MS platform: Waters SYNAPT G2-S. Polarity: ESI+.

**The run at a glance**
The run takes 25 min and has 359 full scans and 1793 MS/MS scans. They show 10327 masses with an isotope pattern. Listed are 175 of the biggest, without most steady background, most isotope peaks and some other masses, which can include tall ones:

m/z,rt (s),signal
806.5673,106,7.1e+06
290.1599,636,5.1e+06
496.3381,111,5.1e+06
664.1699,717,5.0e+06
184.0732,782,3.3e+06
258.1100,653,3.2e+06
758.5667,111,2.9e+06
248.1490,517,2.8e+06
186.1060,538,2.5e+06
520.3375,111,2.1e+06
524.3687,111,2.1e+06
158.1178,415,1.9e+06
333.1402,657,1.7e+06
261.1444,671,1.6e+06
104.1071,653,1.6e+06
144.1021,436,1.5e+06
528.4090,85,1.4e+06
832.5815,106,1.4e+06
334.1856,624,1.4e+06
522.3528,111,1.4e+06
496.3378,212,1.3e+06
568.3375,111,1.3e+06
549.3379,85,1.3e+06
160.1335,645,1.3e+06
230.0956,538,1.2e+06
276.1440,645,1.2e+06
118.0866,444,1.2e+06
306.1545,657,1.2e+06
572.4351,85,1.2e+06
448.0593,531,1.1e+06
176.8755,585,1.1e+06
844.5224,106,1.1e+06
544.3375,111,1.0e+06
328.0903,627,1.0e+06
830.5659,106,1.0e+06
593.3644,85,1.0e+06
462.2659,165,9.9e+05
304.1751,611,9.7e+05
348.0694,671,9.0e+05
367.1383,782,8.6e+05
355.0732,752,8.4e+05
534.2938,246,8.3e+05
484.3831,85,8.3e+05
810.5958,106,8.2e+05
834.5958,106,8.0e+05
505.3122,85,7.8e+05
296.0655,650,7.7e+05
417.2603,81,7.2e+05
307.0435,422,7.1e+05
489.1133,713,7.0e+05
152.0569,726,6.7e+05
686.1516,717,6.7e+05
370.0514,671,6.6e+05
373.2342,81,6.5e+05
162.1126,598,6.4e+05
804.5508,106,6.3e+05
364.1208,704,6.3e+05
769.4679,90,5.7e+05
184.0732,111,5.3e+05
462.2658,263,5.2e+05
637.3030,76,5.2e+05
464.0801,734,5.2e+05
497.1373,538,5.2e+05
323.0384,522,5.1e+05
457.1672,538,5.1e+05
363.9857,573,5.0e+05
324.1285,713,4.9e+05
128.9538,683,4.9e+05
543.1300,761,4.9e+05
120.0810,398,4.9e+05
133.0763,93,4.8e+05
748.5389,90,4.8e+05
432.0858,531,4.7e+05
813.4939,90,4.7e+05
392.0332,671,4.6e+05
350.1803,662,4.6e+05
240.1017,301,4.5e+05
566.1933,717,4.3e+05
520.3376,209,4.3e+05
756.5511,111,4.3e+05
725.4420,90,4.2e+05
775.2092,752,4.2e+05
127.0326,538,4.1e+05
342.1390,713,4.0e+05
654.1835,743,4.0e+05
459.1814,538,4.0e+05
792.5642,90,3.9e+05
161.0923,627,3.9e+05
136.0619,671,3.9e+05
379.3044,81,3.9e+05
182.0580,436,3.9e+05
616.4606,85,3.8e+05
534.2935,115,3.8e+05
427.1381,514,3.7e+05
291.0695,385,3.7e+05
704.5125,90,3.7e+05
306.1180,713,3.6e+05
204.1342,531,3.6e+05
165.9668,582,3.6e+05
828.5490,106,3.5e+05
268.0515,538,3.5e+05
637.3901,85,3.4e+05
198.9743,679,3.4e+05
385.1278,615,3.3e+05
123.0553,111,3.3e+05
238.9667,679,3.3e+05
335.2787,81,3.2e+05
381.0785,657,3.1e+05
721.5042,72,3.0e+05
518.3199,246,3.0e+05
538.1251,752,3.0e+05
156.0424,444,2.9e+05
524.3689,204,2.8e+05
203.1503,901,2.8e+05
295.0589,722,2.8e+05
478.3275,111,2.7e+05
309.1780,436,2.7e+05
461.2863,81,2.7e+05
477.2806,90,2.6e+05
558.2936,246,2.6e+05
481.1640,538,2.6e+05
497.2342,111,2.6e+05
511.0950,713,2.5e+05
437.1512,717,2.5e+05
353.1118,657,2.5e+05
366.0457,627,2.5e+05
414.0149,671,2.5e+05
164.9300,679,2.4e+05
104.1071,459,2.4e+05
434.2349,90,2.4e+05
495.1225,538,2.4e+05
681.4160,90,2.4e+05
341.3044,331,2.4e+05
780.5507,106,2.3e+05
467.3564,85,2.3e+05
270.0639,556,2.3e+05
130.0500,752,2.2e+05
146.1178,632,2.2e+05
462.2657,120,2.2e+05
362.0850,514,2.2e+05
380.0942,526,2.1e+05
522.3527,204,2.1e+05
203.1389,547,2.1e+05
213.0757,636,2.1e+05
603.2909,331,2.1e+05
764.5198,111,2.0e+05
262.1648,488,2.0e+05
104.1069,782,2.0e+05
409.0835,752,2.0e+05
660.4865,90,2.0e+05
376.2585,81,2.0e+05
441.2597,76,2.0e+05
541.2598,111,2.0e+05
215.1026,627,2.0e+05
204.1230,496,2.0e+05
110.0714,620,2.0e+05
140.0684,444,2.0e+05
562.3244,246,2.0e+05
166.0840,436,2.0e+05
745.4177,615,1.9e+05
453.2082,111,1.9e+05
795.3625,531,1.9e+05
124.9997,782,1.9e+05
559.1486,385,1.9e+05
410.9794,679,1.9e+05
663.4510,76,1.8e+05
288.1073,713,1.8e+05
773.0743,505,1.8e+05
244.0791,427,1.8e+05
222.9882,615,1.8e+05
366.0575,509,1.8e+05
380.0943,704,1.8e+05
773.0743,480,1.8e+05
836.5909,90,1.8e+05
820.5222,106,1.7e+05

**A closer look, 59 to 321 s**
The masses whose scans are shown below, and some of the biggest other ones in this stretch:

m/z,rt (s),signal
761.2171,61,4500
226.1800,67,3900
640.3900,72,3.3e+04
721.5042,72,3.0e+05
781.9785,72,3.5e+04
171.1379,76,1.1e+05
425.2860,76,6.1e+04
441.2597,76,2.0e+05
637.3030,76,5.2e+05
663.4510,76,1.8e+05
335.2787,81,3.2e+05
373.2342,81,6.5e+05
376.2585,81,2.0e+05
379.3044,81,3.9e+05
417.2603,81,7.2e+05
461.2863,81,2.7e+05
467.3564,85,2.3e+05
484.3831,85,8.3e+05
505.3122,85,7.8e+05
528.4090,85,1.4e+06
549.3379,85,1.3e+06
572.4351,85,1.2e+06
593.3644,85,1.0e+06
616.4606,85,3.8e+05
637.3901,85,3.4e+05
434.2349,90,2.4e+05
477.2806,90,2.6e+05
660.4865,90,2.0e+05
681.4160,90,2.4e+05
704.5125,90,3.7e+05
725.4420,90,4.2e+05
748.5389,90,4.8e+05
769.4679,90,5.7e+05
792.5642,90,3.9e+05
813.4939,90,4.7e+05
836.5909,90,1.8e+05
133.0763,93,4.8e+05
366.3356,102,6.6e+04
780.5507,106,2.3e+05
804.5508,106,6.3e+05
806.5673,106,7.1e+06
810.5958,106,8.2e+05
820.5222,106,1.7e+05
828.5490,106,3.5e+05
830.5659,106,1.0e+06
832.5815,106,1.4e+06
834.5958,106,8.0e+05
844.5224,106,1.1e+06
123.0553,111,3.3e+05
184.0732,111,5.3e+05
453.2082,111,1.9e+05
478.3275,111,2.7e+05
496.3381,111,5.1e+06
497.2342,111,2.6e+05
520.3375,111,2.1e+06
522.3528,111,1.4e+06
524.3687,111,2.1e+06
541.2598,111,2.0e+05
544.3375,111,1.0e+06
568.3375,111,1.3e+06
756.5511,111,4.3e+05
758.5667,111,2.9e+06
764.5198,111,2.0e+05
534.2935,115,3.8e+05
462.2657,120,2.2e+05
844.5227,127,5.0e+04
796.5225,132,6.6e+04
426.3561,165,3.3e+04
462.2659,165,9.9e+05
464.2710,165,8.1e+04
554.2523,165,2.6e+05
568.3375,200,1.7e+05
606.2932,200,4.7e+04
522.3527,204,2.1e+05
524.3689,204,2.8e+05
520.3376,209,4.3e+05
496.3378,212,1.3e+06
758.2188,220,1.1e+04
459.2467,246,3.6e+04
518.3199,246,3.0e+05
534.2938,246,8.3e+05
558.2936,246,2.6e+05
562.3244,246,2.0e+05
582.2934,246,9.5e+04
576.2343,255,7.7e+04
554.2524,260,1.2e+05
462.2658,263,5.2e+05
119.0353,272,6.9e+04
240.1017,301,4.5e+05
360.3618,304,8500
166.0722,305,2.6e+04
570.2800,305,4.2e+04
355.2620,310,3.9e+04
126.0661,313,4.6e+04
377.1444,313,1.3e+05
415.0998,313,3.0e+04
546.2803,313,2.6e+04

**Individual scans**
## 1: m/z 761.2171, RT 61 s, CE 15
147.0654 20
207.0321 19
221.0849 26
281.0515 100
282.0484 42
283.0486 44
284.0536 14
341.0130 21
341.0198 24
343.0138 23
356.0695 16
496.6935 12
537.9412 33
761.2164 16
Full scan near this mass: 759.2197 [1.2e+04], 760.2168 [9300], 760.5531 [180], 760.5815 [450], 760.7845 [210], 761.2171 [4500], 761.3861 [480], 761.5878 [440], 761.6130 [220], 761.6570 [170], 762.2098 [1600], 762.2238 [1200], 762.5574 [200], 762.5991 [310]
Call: Reads as siloxane background ion. A better scan would help confirm this. (p = 0.93)

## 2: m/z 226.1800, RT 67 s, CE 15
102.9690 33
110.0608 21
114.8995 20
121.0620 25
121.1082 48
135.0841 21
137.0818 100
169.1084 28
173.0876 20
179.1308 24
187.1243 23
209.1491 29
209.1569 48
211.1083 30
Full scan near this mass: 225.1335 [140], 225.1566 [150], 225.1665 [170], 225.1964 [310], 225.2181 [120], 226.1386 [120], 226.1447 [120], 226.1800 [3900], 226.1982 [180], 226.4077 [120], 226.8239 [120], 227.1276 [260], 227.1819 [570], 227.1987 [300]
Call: Best ion formula, uncertain: C13H24NO2+. Some main peaks are unassigned, so the spectrum may be mixed.

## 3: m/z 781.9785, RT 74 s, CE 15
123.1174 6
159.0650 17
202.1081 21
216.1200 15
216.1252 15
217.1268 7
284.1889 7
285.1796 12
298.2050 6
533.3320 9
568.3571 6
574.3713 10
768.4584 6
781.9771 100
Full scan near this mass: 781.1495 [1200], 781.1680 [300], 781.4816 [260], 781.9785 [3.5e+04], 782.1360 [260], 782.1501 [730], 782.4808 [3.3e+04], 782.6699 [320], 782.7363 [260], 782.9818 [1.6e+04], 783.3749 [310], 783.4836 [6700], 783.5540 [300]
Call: Small ions: 123.1174 C9H15+. The spectrum may be mixed.

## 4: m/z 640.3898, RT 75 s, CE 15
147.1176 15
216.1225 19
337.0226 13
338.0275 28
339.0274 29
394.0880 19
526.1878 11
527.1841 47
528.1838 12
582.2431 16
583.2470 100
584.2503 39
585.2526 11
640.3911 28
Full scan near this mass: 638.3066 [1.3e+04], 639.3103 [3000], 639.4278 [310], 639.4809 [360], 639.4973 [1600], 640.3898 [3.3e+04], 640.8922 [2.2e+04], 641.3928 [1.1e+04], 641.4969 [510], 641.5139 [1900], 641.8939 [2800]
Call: Small ions: 147.1176 C11H15+.

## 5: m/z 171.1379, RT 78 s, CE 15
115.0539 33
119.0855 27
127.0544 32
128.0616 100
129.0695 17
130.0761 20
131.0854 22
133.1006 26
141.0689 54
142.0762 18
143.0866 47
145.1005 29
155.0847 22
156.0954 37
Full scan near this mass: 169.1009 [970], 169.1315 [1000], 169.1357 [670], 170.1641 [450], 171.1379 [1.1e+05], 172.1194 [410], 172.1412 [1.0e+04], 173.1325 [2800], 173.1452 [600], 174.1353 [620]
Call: Best ion formula, uncertain: C10H19O2+. Some main peaks are unassigned, so the spectrum may be mixed.

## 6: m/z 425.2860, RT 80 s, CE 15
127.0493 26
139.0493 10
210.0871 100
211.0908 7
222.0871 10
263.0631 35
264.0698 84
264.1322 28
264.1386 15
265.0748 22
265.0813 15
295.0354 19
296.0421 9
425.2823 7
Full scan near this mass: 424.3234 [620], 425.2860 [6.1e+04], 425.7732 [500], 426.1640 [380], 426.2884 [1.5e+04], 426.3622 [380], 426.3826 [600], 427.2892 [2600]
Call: Small ions: 139.0493 C6H7N2O2+, 127.0493 C5H7N2O2+.

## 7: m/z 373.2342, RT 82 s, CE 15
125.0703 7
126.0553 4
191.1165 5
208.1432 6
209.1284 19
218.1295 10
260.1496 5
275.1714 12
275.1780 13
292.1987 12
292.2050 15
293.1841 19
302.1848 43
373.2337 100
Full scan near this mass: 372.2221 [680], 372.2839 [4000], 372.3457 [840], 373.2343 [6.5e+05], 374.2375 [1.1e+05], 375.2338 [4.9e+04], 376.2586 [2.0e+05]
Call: Small ions: 126.0553 C6H8NO2+.

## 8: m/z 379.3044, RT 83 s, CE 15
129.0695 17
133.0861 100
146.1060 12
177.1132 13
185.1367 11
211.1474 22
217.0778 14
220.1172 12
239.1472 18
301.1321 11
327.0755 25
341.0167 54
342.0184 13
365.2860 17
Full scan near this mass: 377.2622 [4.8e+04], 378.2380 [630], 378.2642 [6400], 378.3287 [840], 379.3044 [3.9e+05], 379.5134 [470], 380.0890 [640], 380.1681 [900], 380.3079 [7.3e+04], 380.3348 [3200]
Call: Small ions: 133.0861 C6H13O3+, 129.0695 C10H9+. Often a marker: 133.0861 (polyethylene glycol unit); isomers are possible.

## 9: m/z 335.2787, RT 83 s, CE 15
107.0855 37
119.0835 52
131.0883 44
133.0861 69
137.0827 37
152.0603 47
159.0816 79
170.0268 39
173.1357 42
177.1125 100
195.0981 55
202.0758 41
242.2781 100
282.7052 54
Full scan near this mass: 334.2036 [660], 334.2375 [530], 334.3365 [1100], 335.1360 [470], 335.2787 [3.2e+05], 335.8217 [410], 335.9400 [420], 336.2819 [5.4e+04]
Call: Small ions: 133.0861 C6H13O3+, 107.0855 C8H11+. Often a marker: 133.0861 (polyethylene glycol unit); isomers are possible.

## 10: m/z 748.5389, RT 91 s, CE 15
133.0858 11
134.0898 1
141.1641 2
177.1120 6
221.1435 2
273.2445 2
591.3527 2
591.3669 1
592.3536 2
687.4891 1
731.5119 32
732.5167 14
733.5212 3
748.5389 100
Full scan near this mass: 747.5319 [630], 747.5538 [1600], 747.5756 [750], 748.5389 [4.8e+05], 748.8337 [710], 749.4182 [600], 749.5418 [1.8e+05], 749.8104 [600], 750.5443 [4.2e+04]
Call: [M+NH4]+ of C36H74O14; a weak lead is CCCCCCCCCCOCCOCCOCCOCCOCCOCCOCCOCCOCCOCCOCCOCCOCCO or something close to it. (p = 0.51).
Structure candidates for C36H74O14 [M+NH4]+, most likely first:
CCCCCCCCCCOCCOCCOCCOCCOCCOCCOCCOCCOCCOCCOCCOCCOCCO: 0.46
other: 0.54
Peaks:
m/z 133.0858 C6H13O3+
m/z 141.1641 C10H21+
m/z 177.1120 C8H17O4+
m/z 592.3536 C25H54NO14+ (loss of C11H24)
m/z 731.5119 C36H75O14+ (loss of NH3)
m/z 748.5389 precursor

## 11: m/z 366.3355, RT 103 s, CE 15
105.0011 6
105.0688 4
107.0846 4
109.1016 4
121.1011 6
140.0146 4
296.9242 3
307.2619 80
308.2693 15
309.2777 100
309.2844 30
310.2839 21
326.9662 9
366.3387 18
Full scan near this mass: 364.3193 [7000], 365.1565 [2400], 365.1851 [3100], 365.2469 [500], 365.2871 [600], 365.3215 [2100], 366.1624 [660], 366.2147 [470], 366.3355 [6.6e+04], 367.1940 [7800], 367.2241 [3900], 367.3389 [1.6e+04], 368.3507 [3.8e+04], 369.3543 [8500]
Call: Neutral losses: C3H9N to 307.2619. Formula candidates: C23H44NO2+ 0.75. If right, neutral C23H43NO2, [M+H]+. Assuming C23H44NO2+: assigned ions: 309.2777 C20H37O2+, 307.2619 C20H35O2+, 121.1011 C9H13+, 109.1016 C8H13+.

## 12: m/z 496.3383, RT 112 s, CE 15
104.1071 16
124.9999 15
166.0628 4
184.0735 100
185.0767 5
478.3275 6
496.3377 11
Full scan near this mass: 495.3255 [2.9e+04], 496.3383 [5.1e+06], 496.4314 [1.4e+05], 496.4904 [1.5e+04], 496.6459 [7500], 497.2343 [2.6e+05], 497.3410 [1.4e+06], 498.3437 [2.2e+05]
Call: LPC 16:0, C24H50NO7P, [M+H]+; lysophosphatidylcholine by its class-specific fragments. Branching and the place of the chain on the backbone are not determined.
Peaks:
m/z 104.1071 C5H14NO+
m/z 124.9999 C2H6O4P+
m/z 184.0735 C5H15NO4P+
m/z 478.3275 C24H49NO6P+ (loss of H2O)
m/z 496.3377 precursor

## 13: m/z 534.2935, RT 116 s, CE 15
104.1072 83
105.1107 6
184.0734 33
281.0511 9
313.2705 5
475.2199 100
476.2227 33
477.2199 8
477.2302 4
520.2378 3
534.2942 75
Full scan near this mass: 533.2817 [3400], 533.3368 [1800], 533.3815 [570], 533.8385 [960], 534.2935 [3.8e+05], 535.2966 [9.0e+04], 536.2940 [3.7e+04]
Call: Elutes with scan 12, and together they fit one molecule, C24H50NO7P, as [M+H]+ there and [M+K]+ here. Likely the lipid LPC 16:0 (C24H50NO7P, [M+K]+). (p = 0.81).
Peaks:
m/z 104.1072 C5H14NO+
m/z 475.2199 C21H41KO7P+ (loss of C3H9N)
m/z 534.2942 precursor

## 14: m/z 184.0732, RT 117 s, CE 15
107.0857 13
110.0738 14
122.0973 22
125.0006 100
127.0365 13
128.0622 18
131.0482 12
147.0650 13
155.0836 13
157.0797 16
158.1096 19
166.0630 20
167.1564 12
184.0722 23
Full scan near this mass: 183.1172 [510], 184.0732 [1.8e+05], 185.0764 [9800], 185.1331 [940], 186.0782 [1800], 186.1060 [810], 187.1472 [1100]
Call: Elutes with scan 12, which has this ion among its fragments, so it may be a piece formed before the scan. Without that clue: Ion formula C5H15NO4P+; adduct and structure open. A better scan would help confirm this.

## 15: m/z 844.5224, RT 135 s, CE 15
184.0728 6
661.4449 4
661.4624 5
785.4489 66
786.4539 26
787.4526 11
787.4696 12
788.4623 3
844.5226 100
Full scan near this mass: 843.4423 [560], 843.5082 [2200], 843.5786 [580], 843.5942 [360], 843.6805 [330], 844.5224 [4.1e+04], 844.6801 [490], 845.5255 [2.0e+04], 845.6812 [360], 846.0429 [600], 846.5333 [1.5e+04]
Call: Likely the lipid PC 38:6 (C46H80NO8P, [M+K]+). Another ion of the same compound would help confirm this. (p = 0.73).
Peaks:
m/z 785.4489 C43H71KO8P+ (loss of C3H9N)
m/z 787.4526 C42H71KNO8P+•
m/z 787.4696 C43H73KO8P+ (loss of C3H7N)
m/z 788.4623 C42H72KNO8P+ (loss of C4H8)
m/z 844.5226 precursor

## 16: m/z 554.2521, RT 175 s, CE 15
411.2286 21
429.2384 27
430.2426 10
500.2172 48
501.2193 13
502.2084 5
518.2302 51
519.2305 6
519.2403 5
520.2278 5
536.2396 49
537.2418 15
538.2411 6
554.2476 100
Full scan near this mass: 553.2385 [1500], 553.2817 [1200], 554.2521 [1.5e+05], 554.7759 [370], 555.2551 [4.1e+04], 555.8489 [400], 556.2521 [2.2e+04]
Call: Formula candidates: C26H40N3O8S+ 0.15.

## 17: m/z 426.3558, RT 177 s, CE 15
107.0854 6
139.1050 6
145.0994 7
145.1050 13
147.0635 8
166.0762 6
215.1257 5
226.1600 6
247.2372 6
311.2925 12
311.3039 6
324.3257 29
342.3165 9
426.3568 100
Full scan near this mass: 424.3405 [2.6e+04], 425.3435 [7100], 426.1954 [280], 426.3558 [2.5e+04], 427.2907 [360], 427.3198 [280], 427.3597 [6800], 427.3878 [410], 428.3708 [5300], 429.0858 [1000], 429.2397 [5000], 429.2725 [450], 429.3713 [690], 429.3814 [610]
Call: Small ions: 107.0854 C8H11+.

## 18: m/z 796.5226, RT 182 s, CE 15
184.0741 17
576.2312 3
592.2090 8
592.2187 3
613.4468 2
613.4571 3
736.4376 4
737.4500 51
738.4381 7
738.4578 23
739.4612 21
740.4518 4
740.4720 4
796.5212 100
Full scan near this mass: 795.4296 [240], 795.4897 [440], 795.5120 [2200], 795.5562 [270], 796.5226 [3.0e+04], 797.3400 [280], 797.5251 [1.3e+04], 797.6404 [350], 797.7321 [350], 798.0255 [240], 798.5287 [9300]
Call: Likely the lipid PC 34:2 (C42H80NO8P, [M+K]+). Another ion of the same compound would help confirm this. (p = 0.87).
Peaks:
m/z 737.4500 C39H71KO8P+ (loss of C3H9N)
m/z 738.4578 C39H72KO8P+•
m/z 796.5212 precursor

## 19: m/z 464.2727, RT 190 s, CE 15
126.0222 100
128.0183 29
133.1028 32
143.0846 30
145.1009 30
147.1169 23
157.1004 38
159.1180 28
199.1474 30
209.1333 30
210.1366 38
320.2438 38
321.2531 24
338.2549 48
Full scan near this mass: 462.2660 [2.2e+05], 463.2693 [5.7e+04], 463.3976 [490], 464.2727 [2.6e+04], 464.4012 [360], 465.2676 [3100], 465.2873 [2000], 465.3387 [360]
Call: Small ions: 157.1004 C12H13+, 147.1169 C11H15+, 145.1009 C11H13+.

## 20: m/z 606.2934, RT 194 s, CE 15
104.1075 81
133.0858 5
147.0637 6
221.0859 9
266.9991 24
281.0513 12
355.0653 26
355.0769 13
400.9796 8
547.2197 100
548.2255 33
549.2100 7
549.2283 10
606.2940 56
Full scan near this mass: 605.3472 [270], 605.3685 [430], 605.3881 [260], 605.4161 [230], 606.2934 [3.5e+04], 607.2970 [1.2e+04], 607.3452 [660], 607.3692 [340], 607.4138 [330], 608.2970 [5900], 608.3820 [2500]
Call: Likely the lipid LPC 22:6 (C30H50NO7P, [M+K]+). (p = 0.72).
Peaks:
m/z 104.1075 C5H14NO+
m/z 547.2197 C27H41KO7P+ (loss of C3H9N)
m/z 606.2940 precursor

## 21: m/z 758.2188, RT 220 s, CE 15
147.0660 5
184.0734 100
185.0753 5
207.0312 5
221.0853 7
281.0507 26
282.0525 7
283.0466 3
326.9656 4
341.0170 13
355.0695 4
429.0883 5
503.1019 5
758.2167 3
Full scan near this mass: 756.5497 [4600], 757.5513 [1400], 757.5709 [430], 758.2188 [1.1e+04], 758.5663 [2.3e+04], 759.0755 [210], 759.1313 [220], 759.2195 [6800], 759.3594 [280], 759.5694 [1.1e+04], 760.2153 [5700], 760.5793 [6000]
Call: Reads as siloxane background ion. (p = 0.95) The spectrum may be mixed.

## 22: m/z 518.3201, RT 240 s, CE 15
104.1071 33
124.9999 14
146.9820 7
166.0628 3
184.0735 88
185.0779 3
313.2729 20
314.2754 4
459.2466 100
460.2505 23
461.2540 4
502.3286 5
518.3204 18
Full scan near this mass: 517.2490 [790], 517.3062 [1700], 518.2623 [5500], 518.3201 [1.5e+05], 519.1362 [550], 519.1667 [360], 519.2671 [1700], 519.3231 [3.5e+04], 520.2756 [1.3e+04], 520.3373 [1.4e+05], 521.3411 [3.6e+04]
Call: A weak lead: LPC 16:0, C24H50NO7P, [M+Na]+. (p = 0.56).
Peaks:
m/z 104.1071 C5H14NO+
m/z 146.9820 C2H5NaO4P+
m/z 313.2729 C19H37O3+
m/z 459.2466 C21H41NaO7P+ (loss of C3H9N)
m/z 518.3204 precursor

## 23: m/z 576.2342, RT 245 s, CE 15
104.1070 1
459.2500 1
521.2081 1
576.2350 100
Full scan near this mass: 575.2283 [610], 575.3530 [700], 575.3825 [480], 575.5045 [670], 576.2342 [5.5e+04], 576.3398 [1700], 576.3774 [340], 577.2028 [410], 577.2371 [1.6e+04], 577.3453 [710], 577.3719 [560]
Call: Best ion formula, uncertain: C26H44KNNaO7S+. Another ion of the same compound would help confirm this. (p = 0.86).
Peaks:
m/z 104.1070 C5H14NO+
m/z 576.2350 precursor

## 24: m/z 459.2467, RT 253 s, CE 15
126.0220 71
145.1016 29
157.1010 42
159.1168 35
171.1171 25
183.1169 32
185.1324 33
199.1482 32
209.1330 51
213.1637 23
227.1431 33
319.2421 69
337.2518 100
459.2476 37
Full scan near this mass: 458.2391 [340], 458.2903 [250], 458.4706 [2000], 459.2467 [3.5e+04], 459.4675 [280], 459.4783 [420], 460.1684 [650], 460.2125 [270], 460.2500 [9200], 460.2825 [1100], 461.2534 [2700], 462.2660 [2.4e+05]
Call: This mass peaks at the same time as that of scan 22, whose fragments include this mass, so it may be a piece broken off in the ion source. Without that clue: Small ions: 171.1171 C13H15+, 159.1168 C12H15+, 157.1010 C12H13+, 145.1016 C11H13+. Formula candidates: C25H35N2O6+ 0.34.

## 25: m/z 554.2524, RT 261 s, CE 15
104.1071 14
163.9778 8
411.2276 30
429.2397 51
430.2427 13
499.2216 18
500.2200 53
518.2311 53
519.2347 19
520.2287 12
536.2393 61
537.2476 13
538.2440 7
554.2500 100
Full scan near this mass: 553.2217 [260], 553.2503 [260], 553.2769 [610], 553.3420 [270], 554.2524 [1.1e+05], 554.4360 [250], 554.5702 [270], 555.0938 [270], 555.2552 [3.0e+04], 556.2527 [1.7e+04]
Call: Neutral losses: 2 H2O to 518.2311. Small ions: 104.1071 C5H14NO+. Often a marker: 104.1071 (choline); isomers are possible.

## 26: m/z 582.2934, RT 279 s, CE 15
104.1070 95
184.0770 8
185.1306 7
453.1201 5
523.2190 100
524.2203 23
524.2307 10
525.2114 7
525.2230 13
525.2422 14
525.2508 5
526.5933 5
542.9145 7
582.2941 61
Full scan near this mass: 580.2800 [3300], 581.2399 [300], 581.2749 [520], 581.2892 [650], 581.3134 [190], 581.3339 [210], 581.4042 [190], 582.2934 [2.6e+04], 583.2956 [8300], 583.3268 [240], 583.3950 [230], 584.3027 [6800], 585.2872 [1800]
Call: Best ion formula, uncertain: C28H50KNO7P+. Another ion of the same compound would help confirm this.

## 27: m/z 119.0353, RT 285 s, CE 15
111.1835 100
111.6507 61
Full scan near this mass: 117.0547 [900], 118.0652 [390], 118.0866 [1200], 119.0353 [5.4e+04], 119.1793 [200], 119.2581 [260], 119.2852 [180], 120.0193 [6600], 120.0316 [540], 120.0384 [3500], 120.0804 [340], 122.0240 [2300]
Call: Best ion formula, uncertain: C5H3N4+. Possibly formed in the source. Some main peaks are unassigned, so the spectrum may be mixed.

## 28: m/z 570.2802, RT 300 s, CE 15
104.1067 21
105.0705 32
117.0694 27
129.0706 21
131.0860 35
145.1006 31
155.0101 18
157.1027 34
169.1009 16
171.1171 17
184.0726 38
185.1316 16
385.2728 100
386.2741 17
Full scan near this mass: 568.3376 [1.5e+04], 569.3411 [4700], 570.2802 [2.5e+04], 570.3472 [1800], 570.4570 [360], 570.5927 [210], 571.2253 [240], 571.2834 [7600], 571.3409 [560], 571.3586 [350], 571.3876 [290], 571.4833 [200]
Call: Likely the lipid LPS 22:6 (C28H44NO9P, [M+H]+). (p = 0.86).
Peaks:
m/z 104.1067 C5H14NO+
m/z 105.0705 C8H9+
m/z 117.0694 C9H9+
m/z 129.0706 C10H9+
m/z 131.0860 C10H11+
m/z 145.1006 C11H13+
m/z 155.0101 C3H8O5P+
m/z 169.1009 C13H13+
m/z 171.1171 C13H15+
m/z 184.0726 C5H15NO4P+
m/z 185.1316 C14H17+

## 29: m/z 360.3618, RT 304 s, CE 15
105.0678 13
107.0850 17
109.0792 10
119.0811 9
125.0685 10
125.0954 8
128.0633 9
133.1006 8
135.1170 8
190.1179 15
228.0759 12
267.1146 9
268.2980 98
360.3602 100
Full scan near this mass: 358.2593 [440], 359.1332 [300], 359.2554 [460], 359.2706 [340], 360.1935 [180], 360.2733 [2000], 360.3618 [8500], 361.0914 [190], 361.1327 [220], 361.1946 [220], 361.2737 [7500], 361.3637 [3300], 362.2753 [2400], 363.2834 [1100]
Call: Best ion formula, uncertain: C25H46N+.

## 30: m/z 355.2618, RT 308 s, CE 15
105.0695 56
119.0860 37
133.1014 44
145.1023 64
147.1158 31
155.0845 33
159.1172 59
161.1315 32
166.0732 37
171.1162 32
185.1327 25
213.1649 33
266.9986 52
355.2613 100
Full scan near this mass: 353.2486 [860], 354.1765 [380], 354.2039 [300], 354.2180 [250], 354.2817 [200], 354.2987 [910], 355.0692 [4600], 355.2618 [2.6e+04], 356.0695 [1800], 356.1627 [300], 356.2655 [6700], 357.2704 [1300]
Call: Ion formula C24H35O2+; adduct and structure open. A better scan would help confirm this.

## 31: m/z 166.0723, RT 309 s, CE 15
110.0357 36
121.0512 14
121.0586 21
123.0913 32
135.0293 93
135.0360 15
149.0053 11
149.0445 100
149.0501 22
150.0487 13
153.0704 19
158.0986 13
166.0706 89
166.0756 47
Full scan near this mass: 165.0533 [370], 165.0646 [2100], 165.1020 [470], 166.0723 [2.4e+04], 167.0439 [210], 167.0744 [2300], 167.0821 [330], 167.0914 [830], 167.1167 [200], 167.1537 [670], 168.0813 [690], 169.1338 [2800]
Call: Ion C6H8N5O+, likely [M+H]+ of C6H7N5O; structure open.

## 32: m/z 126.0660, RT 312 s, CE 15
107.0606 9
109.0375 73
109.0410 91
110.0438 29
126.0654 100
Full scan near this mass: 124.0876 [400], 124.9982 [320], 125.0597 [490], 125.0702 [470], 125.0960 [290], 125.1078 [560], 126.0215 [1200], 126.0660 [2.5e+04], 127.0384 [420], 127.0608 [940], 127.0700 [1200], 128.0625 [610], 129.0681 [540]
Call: Best ion formula, uncertain: C5H8N3O+. A better scan would help confirm this.

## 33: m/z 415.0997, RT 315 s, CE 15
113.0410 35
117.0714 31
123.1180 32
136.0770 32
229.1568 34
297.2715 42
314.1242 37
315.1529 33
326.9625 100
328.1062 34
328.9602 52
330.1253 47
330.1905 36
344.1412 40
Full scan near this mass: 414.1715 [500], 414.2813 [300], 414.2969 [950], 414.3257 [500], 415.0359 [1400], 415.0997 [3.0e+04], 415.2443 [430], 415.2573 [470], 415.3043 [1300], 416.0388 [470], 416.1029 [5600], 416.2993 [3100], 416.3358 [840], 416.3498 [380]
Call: Ion formula C17H20KN4O6+; adduct and structure open. Another ion of the same compound would help confirm this. Some main peaks are unassigned, so the spectrum may be mixed.

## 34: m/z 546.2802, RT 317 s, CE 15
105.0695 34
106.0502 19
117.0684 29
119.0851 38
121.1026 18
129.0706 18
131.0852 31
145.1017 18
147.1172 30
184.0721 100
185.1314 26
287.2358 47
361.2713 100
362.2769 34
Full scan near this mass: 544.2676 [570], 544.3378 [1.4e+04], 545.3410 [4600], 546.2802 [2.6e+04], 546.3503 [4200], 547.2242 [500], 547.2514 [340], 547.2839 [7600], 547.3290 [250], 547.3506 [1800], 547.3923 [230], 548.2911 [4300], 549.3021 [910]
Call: Small ions: 147.1172 C11H15+, 145.1017 C11H13+, 131.0852 C10H11+, 129.0706 C10H9+, 119.0851 C9H11+, 106.0502 C3H8NO3+, 105.0695 C8H9+.

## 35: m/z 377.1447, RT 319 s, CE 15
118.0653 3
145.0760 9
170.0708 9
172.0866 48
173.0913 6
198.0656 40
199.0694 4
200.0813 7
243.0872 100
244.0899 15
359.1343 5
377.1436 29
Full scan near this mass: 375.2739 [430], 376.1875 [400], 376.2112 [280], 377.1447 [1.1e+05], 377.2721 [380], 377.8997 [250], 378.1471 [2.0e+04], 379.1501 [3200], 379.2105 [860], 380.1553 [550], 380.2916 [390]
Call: Formula C17H20N4O6, ion [M+H]+. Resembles Riboflavin (Cc1cc2nc3c(=O)[nH]c(=O)nc-3n(CC(O)C(O)C(O)CO)c2cc1C) but not peak for peak; possibly an isomer.
Peaks:
m/z 172.0866 C10H10N3+
m/z 198.0656 C11H8N3O+ (loss of C6H13NO5)
m/z 200.0813 C11H10N3O+ (loss of C6H11NO5)
m/z 359.1343 C17H19N4O5+ (loss of H2O)
m/z 377.1436 precursor

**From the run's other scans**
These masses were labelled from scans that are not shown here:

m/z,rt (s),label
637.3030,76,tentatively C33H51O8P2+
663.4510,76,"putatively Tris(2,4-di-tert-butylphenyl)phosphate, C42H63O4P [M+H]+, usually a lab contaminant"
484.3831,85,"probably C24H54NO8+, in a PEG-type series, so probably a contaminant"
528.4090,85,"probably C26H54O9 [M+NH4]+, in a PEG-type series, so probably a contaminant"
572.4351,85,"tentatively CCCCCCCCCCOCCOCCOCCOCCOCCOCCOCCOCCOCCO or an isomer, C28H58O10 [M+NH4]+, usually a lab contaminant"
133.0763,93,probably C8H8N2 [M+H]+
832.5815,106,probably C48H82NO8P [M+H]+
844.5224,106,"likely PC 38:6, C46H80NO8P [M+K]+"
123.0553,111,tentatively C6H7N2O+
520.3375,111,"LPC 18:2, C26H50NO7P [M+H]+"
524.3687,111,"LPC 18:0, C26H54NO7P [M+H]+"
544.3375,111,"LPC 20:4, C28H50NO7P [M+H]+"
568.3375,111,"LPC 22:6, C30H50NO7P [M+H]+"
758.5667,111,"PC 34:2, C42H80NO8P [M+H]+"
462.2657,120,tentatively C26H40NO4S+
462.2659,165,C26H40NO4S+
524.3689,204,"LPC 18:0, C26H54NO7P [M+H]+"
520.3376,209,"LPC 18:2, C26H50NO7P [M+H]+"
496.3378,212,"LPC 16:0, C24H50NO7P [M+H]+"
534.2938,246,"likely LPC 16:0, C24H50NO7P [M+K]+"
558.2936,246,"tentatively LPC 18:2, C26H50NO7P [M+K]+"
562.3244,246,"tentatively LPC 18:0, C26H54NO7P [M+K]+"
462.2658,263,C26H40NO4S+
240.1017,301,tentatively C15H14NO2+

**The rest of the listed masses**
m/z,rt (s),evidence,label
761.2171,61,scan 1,probably a siloxane background ion
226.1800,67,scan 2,tentatively C13H24NO2+ (the spectrum may be mixed)
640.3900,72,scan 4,unassigned
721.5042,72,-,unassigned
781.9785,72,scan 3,unassigned
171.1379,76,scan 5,tentatively C10H19O2+ (the spectrum may be mixed)
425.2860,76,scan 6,unassigned
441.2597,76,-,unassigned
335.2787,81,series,"probably an ethoxylated polymer, in a series 44.026 Da apart in neutral mass"
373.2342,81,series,"probably an ethoxylated polymer, in a series 44.026 Da apart in neutral mass"
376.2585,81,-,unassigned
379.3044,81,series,"probably an ethoxylated polymer, in a series 44.026 Da apart in neutral mass"
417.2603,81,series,"probably an ethoxylated polymer, in a series 44.026 Da apart in neutral mass"
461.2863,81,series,"probably an ethoxylated polymer, in a series 44.026 Da apart in neutral mass"
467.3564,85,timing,"probably [M+H]+ of the molecule that gives 484.3831 (C24H50O8), in a PEG-type series, so probably a contaminant"
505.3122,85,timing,"probably [M+K]+ of the molecule that gives 484.3831 (C24H50O8), in a PEG-type series, so probably a contaminant"
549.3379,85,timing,"probably [M+K]+ of the molecule that gives 528.4090 (C26H54O9), in a PEG-type series, so probably a contaminant"
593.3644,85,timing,"probably [M+K]+ of the molecule that gives 572.4351 (tentatively CCCCCCCCCCOCCOCCOCCOCCOCCOCCOCCOCCOCCO or an isomer), usually a lab contaminant"
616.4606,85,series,"probably an ethoxylated polymer, in a series 44.026 Da apart in neutral mass"
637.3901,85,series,"probably an ethoxylated polymer, in a series 44.026 Da apart in neutral mass"
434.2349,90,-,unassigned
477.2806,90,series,"probably an ethoxylated polymer, in a series 44.026 Da apart in neutral mass"
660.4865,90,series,"probably an ethoxylated polymer, in a series 44.026 Da apart in neutral mass"
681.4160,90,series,"probably an ethoxylated polymer, in a series 44.026 Da apart in neutral mass"
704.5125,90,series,"probably an ethoxylated polymer, in a series 44.026 Da apart in neutral mass"
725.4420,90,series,"probably an ethoxylated polymer, in a series 44.026 Da apart in neutral mass"
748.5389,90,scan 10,"tentatively CCCCCCCCCCOCCOCCOCCOCCOCCOCCOCCOCCOCCOCCOCCOCCOCCO or an isomer, C36H74O14 [M+NH4]+, usually a lab contaminant"
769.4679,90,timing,"probably [M+K]+ of the molecule that gives 748.5389 (C36H74O14), usually a lab contaminant"
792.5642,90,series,"probably an ethoxylated polymer, in a series 44.026 Da apart in neutral mass"
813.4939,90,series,"probably an ethoxylated polymer, in a series 44.026 Da apart in neutral mass"
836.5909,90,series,"probably an ethoxylated polymer, in a series 44.026 Da apart in neutral mass"
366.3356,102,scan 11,unassigned
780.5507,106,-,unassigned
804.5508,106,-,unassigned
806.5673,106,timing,probably [M+H]+ of the molecule that gives 844.5224 (likely PC 38:6)
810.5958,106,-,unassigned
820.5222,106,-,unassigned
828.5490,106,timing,probably [M+Na]+ of the molecule that gives 844.5224 (likely PC 38:6)
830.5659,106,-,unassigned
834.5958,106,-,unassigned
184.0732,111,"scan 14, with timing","C5H15NO4P+, probably an in-source fragment of the molecule that gives 496.3381 (LPC 16:0)"
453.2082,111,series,"probably an ethoxylated polymer, in a series 44.026 Da apart in neutral mass"
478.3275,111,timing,probably [M+H-H2O]+ of the molecule that gives 496.3381 (LPC 16:0)
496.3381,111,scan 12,"LPC 16:0, C24H50NO7P [M+H]+"
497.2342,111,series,"probably an ethoxylated polymer, in a series 44.026 Da apart in neutral mass"
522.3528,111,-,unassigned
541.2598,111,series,"probably an ethoxylated polymer, in a series 44.026 Da apart in neutral mass"
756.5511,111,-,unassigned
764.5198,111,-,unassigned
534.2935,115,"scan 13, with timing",probably [M+K]+ of the molecule that gives 496.3381 (LPC 16:0)
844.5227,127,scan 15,"likely PC 38:6, C46H80NO8P [M+K]+"
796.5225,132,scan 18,"likely PC 34:2, C42H80NO8P [M+K]+"
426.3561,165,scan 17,unassigned
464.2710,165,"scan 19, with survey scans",probably an isotope peak of 462.2659
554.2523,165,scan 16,unassigned
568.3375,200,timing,probably [M+H]+ of the molecule that gives 606.2932 (likely LPC 22:6)
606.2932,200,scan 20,"likely LPC 22:6, C30H50NO7P [M+K]+"
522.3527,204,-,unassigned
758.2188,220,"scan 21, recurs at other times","probably a siloxane background ion (perhaps background, or a peak's tail)"
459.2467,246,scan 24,unassigned
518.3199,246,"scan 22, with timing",probably [M+Na]+ of the molecule that gives 534.2938 (likely LPC 16:0)
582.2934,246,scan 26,tentatively C28H50KNO7P+
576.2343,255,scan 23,tentatively C26H44KNNaO7S+
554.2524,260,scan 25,unassigned
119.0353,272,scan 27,tentatively C5H3N4+ (the spectrum may be mixed)
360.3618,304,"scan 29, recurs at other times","tentatively C25H46N+ (perhaps background, or a peak's tail)"
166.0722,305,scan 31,probably C6H7N5O [M+H]+
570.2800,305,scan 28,"likely LPS 22:6, C28H44NO9P [M+H]+"
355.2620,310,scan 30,probably C24H35O2+
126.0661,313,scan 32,tentatively C5H8N3O+
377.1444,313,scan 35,"tentatively Riboflavin or an isomer, C17H20N4O6 [M+H]+"
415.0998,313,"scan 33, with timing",probably [M+K]+ of the molecule that gives 377.1444 (tentatively Riboflavin or an isomer)
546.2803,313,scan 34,unassigned

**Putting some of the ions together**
- At 85 s, 2 masses probably come from one molecule, tentatively CCCCCCCCCCOCCOCCOCCOCCOCCOCCOCCOCCOCCO or an isomer (C28H58O10), usually a lab contaminant: 572.4351 [M+NH4]+ and 593.3644 [M+K]+.
- At 85 s, 2 masses probably come from one molecule, C26H54O9, in a PEG-type series, so probably a contaminant: 528.4090 [M+NH4]+ and 549.3379 [M+K]+.
- At 85 s, 3 masses probably come from one molecule, C24H50O8, in a PEG-type series, so probably a contaminant: 484.3831 [M+NH4]+, 467.3564 [M+H]+ and 505.3122 [M+K]+.
- At 90 s, 2 masses probably come from one molecule, tentatively CCCCCCCCCCOCCOCCOCCOCCOCCOCCOCCOCCOCCOCCOCCOCCOCCO or an isomer (C36H74O14), usually a lab contaminant: 748.5389 [M+NH4]+ and 769.4679 [M+K]+.
- At 106 s, 3 masses probably come from one molecule, likely PC 38:6 (C46H80NO8P): 844.5224 [M+K]+, 806.5673 [M+H]+ and 828.5490 [M+Na]+.
- At 111 s, 4 masses probably come from one molecule, LPC 16:0 (C24H50NO7P): 496.3381 [M+H]+, 534.2935 [M+K]+, 478.3275 [M+H-H2O]+ and 184.0732 fragment.
- At 200 s, 2 masses probably come from one molecule, likely LPC 22:6 (C30H50NO7P): 606.2932 [M+K]+ and 568.3375 [M+H]+.
- At 246 s, 2 masses probably come from one molecule, likely LPC 16:0 (C24H50NO7P): 534.2938 [M+K]+ and 518.3199 [M+Na]+.
- At 313 s, 2 masses probably come from one molecule, tentatively Riboflavin or an isomer (C17H20N4O6): 377.1444 [M+H]+ and 415.0998 [M+K]+.